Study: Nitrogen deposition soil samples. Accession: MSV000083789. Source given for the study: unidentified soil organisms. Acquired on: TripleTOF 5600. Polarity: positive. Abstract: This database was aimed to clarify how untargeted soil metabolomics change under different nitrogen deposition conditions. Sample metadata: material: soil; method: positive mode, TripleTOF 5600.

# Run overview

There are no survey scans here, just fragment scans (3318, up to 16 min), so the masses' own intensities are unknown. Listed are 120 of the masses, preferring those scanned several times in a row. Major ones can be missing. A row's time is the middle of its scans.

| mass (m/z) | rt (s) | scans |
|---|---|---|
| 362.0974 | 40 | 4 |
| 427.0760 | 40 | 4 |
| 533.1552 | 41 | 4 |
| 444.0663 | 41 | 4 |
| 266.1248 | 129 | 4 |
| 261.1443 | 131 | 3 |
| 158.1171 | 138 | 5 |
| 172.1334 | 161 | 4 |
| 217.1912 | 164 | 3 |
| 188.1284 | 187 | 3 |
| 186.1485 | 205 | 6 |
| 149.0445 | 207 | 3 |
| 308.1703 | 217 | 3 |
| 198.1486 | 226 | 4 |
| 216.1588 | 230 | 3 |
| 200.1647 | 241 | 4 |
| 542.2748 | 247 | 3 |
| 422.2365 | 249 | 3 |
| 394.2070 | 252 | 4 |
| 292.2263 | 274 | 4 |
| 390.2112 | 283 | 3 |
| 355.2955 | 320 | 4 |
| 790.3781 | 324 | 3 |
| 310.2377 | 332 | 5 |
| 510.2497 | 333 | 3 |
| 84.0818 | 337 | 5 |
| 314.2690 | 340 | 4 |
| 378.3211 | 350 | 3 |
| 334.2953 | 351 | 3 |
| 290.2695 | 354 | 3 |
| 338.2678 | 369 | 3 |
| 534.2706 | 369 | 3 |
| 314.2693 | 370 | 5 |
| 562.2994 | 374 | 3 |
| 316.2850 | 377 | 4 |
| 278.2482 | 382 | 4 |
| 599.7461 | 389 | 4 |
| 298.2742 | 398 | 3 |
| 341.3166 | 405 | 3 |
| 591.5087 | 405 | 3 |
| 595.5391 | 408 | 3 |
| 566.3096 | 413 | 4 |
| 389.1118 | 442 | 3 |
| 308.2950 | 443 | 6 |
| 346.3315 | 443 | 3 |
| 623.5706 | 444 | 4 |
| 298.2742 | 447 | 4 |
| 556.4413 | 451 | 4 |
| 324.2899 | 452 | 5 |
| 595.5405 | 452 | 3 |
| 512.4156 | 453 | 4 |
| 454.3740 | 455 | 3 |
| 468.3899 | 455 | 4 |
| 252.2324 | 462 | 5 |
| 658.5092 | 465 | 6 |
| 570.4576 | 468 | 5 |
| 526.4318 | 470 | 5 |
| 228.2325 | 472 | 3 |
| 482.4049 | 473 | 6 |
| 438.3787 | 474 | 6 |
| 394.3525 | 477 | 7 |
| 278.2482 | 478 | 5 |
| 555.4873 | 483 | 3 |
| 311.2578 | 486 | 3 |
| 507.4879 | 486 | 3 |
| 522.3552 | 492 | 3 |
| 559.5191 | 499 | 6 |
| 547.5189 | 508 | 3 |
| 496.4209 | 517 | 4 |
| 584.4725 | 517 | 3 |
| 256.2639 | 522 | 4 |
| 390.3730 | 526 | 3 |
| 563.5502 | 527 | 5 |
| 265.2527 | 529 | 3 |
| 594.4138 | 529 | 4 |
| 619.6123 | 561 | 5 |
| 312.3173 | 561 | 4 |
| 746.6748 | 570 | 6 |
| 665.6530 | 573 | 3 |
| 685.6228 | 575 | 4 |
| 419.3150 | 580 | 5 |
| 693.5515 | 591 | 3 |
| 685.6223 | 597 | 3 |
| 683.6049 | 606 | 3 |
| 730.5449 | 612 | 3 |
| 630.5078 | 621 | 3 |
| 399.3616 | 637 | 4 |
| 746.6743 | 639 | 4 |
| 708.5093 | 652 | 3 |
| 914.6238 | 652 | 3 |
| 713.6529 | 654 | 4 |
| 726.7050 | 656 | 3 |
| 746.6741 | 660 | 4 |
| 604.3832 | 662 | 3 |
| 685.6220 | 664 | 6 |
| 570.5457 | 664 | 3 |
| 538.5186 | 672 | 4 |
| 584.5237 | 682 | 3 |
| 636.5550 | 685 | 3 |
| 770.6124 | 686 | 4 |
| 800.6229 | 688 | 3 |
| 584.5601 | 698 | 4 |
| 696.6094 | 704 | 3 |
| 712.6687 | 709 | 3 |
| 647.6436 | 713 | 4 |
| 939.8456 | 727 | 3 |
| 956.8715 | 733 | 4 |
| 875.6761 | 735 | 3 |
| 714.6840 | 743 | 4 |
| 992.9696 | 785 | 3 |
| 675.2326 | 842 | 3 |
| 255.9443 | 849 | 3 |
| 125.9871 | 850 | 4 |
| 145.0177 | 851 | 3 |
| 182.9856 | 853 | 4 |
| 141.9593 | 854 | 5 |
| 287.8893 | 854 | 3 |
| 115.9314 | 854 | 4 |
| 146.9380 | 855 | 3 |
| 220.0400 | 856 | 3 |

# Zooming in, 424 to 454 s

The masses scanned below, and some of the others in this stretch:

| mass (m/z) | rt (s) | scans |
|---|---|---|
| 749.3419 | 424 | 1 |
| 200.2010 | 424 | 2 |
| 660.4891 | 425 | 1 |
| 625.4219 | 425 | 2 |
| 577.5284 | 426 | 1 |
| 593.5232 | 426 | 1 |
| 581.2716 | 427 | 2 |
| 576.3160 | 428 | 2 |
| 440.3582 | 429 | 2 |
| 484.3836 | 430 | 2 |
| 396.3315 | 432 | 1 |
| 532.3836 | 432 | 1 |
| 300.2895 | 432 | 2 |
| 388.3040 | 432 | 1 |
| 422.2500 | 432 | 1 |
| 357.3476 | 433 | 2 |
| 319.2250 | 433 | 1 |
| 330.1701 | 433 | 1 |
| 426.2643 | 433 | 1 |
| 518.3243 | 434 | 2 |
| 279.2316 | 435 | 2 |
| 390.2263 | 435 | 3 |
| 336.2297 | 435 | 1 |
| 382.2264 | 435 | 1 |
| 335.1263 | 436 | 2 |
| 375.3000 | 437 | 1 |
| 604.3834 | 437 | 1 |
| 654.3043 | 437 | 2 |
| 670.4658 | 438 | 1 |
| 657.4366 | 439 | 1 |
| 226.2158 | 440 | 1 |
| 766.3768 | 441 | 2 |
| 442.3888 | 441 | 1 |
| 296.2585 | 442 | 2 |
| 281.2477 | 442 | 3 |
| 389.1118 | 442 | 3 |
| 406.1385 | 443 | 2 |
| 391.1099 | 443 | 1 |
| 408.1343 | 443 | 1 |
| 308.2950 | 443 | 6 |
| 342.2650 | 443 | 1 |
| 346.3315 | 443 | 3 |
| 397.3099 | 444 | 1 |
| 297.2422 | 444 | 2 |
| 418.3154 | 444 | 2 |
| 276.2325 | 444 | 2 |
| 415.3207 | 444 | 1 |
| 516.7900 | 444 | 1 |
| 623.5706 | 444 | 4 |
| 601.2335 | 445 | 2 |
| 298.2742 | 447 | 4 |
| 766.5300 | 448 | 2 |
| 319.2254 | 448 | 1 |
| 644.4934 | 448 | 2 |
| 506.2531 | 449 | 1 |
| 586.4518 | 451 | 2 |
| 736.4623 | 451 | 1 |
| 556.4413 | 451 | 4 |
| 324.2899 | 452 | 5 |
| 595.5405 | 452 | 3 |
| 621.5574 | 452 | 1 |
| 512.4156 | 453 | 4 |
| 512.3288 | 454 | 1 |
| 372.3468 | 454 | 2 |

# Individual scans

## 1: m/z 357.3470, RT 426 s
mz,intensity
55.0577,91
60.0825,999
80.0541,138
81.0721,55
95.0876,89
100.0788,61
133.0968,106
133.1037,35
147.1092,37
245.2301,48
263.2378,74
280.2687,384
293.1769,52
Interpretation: Tentative composition C21H45N2O2+.
Annotated peaks: 60.0825 C3H10N+; 133.0968 C5H13N2O2+

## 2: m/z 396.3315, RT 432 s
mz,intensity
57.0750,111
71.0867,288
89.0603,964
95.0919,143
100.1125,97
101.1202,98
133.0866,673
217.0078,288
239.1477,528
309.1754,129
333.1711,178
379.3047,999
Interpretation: [M+NH4]+ of C20H42O6; a weak lead is 2-[2-[2-[2-(2-decoxyethoxy)ethoxy]ethoxy]ethoxy]ethanol, CCCCCCCCCCOCCOCCOCCOCCOCCO or something close to it. Likely class: Organooxygen compounds.
Annotated peaks: 71.0867 C5H11+; 89.0603 C4H9O2+; 133.0866 C6H13O3+; 239.1477 C10H23O6+; 379.3047 C20H43O6+ (NH3 lost)

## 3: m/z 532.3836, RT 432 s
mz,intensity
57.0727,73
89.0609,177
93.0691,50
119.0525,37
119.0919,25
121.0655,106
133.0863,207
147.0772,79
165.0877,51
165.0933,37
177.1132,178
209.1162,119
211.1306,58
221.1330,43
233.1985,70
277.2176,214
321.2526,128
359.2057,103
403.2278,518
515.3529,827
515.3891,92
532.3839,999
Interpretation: The ion is C28H54NO8+.

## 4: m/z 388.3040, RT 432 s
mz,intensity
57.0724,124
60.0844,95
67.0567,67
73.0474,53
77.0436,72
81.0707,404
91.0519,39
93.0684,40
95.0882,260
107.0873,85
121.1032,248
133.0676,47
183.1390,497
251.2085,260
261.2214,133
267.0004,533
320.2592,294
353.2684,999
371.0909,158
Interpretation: Tentative composition C21H42NO5+. This scan alone may not settle the call.
Annotated peaks: 81.0707 C6H9+; 107.0873 C8H11+; 183.1390 C11H19O2+; 261.2214 C18H29O+; 320.2592 C20H34NO2+; 353.2684 C21H37O4+ (H2O + NH3 lost)

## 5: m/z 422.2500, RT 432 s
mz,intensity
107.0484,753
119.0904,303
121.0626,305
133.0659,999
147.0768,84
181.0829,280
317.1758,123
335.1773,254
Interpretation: Tentative composition C23H36NO6+. This ion alone may not settle the call.
Annotated peaks: 107.0484 C7H7O+; 133.0659 C9H9O+; 317.1758 C19H25O4+

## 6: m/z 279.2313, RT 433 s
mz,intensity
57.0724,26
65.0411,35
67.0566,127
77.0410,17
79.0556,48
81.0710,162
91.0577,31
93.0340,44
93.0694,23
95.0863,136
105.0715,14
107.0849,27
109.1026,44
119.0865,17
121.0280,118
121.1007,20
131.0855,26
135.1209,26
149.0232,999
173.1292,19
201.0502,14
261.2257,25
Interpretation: Tentative composition C18H31O2+. Much of the strong signal is not assigned to this ion.

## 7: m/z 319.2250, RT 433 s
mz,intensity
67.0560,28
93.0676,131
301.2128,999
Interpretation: The ion is C18H32NaO3+. This ion alone may not settle the call.
Annotated peaks: 301.2128 C18H30NaO2+ (H2O lost)

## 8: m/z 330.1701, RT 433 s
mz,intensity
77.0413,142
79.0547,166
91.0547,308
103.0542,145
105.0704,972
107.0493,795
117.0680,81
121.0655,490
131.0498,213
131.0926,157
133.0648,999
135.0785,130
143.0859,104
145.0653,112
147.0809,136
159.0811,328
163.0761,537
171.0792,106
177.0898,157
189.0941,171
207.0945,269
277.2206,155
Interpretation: [M+NH4]+ of C19H20O4; a weak lead is c1cc(OCC2CO2)ccc1Cc1ccc(OCC2CO2)cc1 or something close to it. Likely class: Benzene and substituted derivatives.
Candidates for C19H20O4 [M+NH4]+, with the chance of each: c1cc(OCC2CO2)ccc1Cc1ccc(OCC2CO2)cc1: 0.30; c1ccc(OCC2CO2)c(Cc2ccccc2OCC2CO2)c1: 0.12; c1ccc(OCC2CO2)c(Cc2ccc(OCC3CO3)cc2)c1: 0.07; not listed: 0.51
Annotated peaks: 79.0547 C6H7+; 91.0547 C7H7+; 103.0542 C8H7+; 105.0704 C8H9+; 107.0493 C7H7O+; 121.0655 C8H9O+; 131.0498 C9H7O+; 133.0648 C9H9O+; 143.0859 C11H11+; 145.0653 C10H9O+; 147.0809 C10H11O+; 159.0811 C11H11O+; 163.0761 C10H11O2+; 171.0792 C12H11O+; 177.0898 C11H13O2+

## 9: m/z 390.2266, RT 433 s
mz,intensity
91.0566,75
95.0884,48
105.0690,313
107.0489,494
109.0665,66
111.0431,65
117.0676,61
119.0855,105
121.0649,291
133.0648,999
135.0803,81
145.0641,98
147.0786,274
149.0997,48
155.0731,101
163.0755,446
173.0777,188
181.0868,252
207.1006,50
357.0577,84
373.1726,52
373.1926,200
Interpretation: The ion is C22H32NO5+.
Annotated peaks: 105.0690 C8H9+; 107.0489 C7H7O+; 109.0665 C7H9O+; 111.0431 C6H7O2+; 119.0855 C9H11+; 121.0649 C8H9O+; 133.0648 C9H9O+; 135.0803 C9H11O+; 145.0641 C10H9O+; 163.0755 C10H11O2+; 181.0868 C10H13O3+; 207.1006 C12H15O3+

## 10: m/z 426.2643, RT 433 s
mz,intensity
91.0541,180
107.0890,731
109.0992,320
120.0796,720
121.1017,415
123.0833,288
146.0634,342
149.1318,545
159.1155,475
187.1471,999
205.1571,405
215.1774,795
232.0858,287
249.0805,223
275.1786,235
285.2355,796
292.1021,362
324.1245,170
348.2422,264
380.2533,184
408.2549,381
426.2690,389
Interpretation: Mass differences fit H2O to 408.2549. Fragments with one fitting formula: 121.1017 C9H13+. Formula: undetermined. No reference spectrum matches.

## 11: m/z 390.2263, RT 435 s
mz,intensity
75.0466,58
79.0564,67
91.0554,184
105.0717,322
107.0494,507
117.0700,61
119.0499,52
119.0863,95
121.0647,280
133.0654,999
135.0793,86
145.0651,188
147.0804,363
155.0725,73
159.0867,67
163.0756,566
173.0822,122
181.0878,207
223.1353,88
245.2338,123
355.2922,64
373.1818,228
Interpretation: The ion is C22H32NO5+.
Annotated peaks: 91.0554 C7H7+; 107.0494 C7H7O+; 117.0700 C9H9+; 119.0499 C8H7O+; 119.0863 C9H11+; 121.0647 C8H9O+; 133.0654 C9H9O+; 135.0793 C9H11O+; 145.0651 C10H9O+; 147.0804 C10H11O+; 163.0756 C10H11O2+; 173.0822 C8H13O4+; 181.0878 C10H13O3+

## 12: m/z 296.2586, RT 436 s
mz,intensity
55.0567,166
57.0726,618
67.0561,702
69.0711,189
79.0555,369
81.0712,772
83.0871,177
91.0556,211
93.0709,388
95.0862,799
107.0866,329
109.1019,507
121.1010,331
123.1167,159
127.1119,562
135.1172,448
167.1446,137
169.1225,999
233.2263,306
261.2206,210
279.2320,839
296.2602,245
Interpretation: The ion is C18H34NO2+.
Annotated peaks: 69.0711 C5H9+; 79.0555 C6H7+; 81.0712 C6H9+; 83.0871 C6H11+; 91.0556 C7H7+; 93.0709 C7H9+; 95.0862 C7H11+; 107.0866 C8H11+; 109.1019 C8H13+; 121.1010 C9H13+; 123.1167 C9H15+; 127.1119 C8H15O+; 135.1172 C10H15+; 167.1446 C11H19O+; 169.1225 C10H17O2+; 233.2263 C17H29+ (CH5NO2 lost); 261.2206 C18H29O+ (H2O + NH3 lost); 279.2320 C18H31O2+ (NH3 lost); 296.2602 C18H34NO2+ precursor

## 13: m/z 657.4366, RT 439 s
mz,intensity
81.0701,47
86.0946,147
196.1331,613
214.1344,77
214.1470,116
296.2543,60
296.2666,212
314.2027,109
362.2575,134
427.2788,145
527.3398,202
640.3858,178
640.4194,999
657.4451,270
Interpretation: [M+NH4]+ of C33H57N3O9; best candidate, uncertain: Enniatin B, CC(C)C1OC(=O)C(C(C)C)N(C)C(=O)C(C(C)C)OC(=O)C(C(C)C)N(C)C(=O)C(C(C)C)OC(=O)C(C(C)C)N(C)C1=O. Likely class: Peptidomimetics.
Candidates for C33H57N3O9 [M+NH4]+, with the chance of each: Enniatin B, CC(C)C1OC(=O)C(C(C)C)N(C)C(=O)C(C(C)C)OC(=O)C(C(C)C)N(C)C(=O)C(C(C)C)OC(=O)C(C(C)C)N(C)C1=O: 0.54; CCCC1OC(=O)C(C(C)C)N(C)C(=O)C(CCC)OC(=O)C(C(C)C)N(C)C(=O)C(CCC)OC(=O)C(C(C)C)N(C)C1=O: 0.04; not listed: 0.42
Annotated peaks: 81.0701 C6H9+; 196.1331 C11H18NO2+; 214.1344 C13H16N3+; 640.4194 C33H58N3O9+ (NH3 lost); 657.4451 C33H61N4O9+ precursor

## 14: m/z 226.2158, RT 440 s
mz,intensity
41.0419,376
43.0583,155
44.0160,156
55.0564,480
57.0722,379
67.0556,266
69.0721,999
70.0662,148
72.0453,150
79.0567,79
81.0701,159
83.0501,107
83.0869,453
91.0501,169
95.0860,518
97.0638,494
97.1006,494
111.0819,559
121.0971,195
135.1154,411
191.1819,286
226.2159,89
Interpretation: Likely formula C14H27NO ([M+H]+, ion C14H28NO+).

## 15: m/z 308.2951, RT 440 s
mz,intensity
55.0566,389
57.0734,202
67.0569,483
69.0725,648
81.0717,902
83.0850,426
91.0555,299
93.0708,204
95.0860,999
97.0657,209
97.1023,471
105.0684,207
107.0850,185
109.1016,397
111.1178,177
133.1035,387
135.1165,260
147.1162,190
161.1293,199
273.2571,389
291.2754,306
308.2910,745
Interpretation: Mass differences fit H2O + NH3 to 273.2571. Fragments with one fitting formula: 111.1178 C8H15+, 109.1016 C8H13+, 97.1023 C7H13+, 95.0860 C7H11+, 93.0708 C7H9+, 83.0850 C6H11+. Formula: undetermined. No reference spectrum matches.

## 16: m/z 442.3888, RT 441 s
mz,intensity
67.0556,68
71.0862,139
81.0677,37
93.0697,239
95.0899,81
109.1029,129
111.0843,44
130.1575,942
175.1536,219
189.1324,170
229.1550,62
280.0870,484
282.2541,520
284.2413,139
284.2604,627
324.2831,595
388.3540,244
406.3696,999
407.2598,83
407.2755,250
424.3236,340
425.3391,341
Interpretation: Tentative composition C26H52NO4+.
Candidates for C26H48O4 [M+NH4]+, with the chance of each: 2-[(4R,6S)-4,6-dihydroxyhenicosyl]-2,3-dihydropyran-6-one, CCCCCCCCCCCCCCCC(O)CC(O)CCCC1CC=CC(=O)O1: 0.14; DINCH, CC(C)CCCCCCOC(=O)C1CCCCC1C(=O)OCCCCCCC(C)C: 0.03; not listed: 0.83
Annotated peaks: 67.0556 C5H7+; 71.0862 C5H11+; 93.0697 C7H9+; 109.1029 C8H13+; 284.2604 C17H34NO2+; 406.3696 C26H48NO2+ (2 H2O lost)

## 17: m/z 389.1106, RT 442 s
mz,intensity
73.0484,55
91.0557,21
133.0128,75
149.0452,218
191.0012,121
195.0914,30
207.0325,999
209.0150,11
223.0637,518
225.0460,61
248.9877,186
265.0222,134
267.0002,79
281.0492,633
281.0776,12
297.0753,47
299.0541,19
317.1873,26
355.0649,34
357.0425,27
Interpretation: Reads as siloxane background ion.

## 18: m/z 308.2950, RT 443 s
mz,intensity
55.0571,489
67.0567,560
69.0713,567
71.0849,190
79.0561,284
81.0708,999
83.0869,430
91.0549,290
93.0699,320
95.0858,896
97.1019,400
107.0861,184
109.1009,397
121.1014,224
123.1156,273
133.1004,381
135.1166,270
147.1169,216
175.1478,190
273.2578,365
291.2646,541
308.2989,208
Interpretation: Likely formula C20H37NO ([M+H]+, ion C20H38NO+).
Annotated peaks: 69.0713 C5H9+; 71.0849 C5H11+; 81.0708 C6H9+; 83.0869 C6H11+; 91.0549 C7H7+; 93.0699 C7H9+; 95.0858 C7H11+; 97.1019 C7H13+; 107.0861 C8H11+; 109.1009 C8H13+; 121.1014 C9H13+; 123.1156 C9H15+; 133.1004 C10H13+; 135.1166 C10H15+; 147.1169 C11H15+; 273.2578 C20H33+ (H2O + NH3 lost); 308.2989 C20H38NO+ precursor

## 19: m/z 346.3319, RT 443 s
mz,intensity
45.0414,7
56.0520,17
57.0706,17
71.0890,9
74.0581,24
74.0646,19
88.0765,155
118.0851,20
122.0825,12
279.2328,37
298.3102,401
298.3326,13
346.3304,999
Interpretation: [M+H]+ of C20H43NO3; a weak lead is N,N-bis(2-hydroxyethyl)hexadecan-1-amine oxide, CCCCCCCCCCCCCCCC[N+]([O-])(CCO)CCO or something close to it. Likely class: Organonitrogen compounds.
Annotated peaks: 57.0706 C4H9+; 88.0765 C4H10NO+; 118.0851 C5H12NO2+; 298.3102 C19H40NO+ (CH4O2 lost); 346.3304 C20H44NO3+ precursor

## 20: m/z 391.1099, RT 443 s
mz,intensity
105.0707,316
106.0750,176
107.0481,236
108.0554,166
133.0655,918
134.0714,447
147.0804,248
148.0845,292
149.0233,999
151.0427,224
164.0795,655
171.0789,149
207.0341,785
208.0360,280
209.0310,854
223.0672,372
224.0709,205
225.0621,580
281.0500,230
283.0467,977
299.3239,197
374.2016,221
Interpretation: Fragments with one fitting formula: 105.0707 C8H9+. Formula: undetermined. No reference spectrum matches.

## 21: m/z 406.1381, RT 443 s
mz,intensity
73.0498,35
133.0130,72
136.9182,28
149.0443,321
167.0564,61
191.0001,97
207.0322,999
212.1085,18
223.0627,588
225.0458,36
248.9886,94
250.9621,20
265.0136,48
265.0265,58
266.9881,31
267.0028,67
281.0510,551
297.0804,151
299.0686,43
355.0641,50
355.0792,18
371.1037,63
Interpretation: Reads as siloxane background ion.

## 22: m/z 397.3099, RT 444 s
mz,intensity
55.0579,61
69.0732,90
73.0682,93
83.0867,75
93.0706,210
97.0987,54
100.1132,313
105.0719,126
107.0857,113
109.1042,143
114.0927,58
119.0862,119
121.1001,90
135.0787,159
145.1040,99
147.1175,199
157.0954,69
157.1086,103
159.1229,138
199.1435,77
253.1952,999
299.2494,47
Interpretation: Fragments with one fitting formula: 147.1175 C11H15+, 119.0862 C9H11+, 114.0927 C6H12NO+, 107.0857 C8H11+, 100.1132 C6H14N+, 93.0706 C7H9+, 83.0867 C6H11+. Formula: undetermined. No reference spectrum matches.

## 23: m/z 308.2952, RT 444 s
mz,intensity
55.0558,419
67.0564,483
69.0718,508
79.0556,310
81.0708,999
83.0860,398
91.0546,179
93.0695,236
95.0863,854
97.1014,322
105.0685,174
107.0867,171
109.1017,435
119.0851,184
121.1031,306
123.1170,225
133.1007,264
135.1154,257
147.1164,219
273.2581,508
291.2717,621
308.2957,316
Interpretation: Likely formula C20H37NO ([M+H]+, ion C20H38NO+).
Annotated peaks: 55.0558 C4H7+; 79.0556 C6H7+; 81.0708 C6H9+; 83.0860 C6H11+; 91.0546 C7H7+; 93.0695 C7H9+; 95.0863 C7H11+; 97.1014 C7H13+; 107.0867 C8H11+; 109.1017 C8H13+; 119.0851 C9H11+; 123.1170 C9H15+; 133.1007 C10H13+; 147.1164 C11H15+; 273.2581 C20H33+ (H2O + NH3 lost); 308.2957 C20H38NO+ precursor

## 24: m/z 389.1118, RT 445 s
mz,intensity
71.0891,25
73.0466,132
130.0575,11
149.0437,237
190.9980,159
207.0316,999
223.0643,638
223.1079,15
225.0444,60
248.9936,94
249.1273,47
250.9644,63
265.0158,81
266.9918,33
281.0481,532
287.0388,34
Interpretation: Reads as siloxane background ion.

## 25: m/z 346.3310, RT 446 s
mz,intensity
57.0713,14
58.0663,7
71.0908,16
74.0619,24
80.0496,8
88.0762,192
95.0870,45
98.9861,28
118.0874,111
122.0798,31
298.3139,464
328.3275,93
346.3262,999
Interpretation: Candidate ion formulas, none certain: C20H44NO3+, score 0.72. Assuming C20H44NO3+: peaks explained: 298.3139 C19H40NO+, 122.0798 C4H12NO3+, 118.0874 C5H12NO2+, 95.0870 C7H11+, 88.0762 C4H10NO+. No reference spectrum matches. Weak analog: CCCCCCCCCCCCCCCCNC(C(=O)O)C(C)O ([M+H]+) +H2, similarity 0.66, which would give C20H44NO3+.

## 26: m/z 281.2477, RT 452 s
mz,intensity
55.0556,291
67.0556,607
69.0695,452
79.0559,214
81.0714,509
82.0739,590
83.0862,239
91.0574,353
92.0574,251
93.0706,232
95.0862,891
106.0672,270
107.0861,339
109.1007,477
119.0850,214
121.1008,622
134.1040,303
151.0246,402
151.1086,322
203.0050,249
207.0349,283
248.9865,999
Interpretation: The ion is C18H33O2+.
Annotated peaks: 55.0556 C4H7+; 67.0556 C5H7+; 69.0695 C5H9+; 79.0559 C6H7+; 81.0714 C6H9+; 83.0862 C6H11+; 93.0706 C7H9+; 95.0862 C7H11+; 107.0861 C8H11+; 109.1007 C8H13+; 119.0850 C9H11+; 121.1008 C9H13+

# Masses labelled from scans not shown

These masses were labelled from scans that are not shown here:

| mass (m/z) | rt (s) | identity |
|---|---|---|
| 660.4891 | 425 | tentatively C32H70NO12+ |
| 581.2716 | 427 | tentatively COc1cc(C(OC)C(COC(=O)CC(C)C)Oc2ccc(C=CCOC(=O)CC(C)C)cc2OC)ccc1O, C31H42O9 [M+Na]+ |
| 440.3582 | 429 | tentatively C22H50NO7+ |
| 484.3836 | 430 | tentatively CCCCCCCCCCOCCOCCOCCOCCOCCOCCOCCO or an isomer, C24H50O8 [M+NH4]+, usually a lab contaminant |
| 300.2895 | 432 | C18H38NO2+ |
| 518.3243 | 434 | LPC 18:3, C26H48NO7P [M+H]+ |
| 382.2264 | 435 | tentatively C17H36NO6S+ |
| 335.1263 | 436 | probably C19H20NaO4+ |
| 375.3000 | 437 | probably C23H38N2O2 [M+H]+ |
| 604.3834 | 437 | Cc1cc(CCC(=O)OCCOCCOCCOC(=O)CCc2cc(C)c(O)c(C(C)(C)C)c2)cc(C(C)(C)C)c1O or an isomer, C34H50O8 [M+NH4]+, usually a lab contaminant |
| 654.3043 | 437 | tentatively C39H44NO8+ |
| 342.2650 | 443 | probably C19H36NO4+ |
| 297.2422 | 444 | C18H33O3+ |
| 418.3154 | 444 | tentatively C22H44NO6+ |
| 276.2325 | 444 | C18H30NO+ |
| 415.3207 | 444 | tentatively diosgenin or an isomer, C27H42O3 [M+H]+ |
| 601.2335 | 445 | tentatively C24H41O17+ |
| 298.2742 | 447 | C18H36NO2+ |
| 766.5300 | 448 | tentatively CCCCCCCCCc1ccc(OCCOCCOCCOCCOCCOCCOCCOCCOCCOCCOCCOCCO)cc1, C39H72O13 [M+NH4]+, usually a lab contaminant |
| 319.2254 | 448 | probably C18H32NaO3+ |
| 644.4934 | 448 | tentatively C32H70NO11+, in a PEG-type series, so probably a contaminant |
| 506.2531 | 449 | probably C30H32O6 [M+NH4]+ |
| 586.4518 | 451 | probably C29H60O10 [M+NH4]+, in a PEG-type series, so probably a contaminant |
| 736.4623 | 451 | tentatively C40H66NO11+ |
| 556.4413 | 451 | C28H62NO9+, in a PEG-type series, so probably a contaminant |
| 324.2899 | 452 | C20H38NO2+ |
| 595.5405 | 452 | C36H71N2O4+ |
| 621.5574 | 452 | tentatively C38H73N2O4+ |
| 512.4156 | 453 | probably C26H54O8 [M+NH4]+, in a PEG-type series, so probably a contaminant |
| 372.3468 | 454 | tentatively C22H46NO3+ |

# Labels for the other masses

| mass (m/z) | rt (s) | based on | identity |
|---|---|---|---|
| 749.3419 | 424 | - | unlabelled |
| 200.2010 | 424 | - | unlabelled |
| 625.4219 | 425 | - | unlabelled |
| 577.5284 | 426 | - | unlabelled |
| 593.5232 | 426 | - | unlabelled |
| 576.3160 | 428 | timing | probably [M+NH4]+ of the molecule that gives 581.2716 (C31H42O9) |
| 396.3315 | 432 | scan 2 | tentatively 2-[2-[2-[2-(2-decoxyethoxy)ethoxy]ethoxy]ethoxy]ethanol or an isomer, C20H42O6 [M+NH4]+, usually a lab contaminant |
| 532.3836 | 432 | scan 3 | probably C28H54NO8+ |
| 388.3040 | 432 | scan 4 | tentatively C21H42NO5+ |
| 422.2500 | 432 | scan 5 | tentatively C23H36NO6+ |
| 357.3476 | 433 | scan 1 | tentatively C21H45N2O2+ |
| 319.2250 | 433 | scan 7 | probably C18H32NaO3+ |
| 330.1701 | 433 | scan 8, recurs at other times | tentatively c1cc(OCC2CO2)ccc1Cc1ccc(OCC2CO2)cc1 or an isomer, C19H20O4 [M+NH4]+, usually a lab contaminant (perhaps background, or a peak's tail) |
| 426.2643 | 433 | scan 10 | unlabelled |
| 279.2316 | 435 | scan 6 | tentatively C18H31O2+ (the spectrum may be mixed) |
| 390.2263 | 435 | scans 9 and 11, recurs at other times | C22H32NO5+ (perhaps background, or a peak's tail) |
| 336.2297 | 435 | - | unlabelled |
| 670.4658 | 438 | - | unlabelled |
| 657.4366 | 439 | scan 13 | tentatively Enniatin B, C33H57N3O9 [M+NH4]+ |
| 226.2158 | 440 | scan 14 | probably C14H27NO [M+H]+ |
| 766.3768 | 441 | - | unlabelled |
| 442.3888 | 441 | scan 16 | tentatively C26H52NO4+ |
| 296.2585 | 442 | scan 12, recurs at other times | C18H34NO2+ (perhaps background, or a peak's tail) |
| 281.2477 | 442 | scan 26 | C18H33O2+ |
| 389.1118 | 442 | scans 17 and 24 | probably a siloxane background ion |
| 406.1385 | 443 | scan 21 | probably a siloxane background ion |
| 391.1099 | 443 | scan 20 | unlabelled |
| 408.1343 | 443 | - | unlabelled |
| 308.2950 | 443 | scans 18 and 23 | probably C20H37NO [M+H]+ |
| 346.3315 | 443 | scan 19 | tentatively N,N-bis(2-hydroxyethyl)hexadecan-1-amine oxide or an isomer, C20H43NO3 [M+H]+, usually a lab contaminant |
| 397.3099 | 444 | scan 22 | unlabelled |
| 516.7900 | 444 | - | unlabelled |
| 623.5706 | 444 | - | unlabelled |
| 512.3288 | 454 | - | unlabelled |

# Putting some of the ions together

- At 427 s, 2 masses probably come from one molecule, tentatively COc1cc(C(OC)C(COC(=O)CC(C)C)Oc2ccc(C=CCOC(=O)CC(C)C)cc2OC)ccc1O (C31H42O9): 581.2716 [M+Na]+ and 576.3160 [M+NH4]+.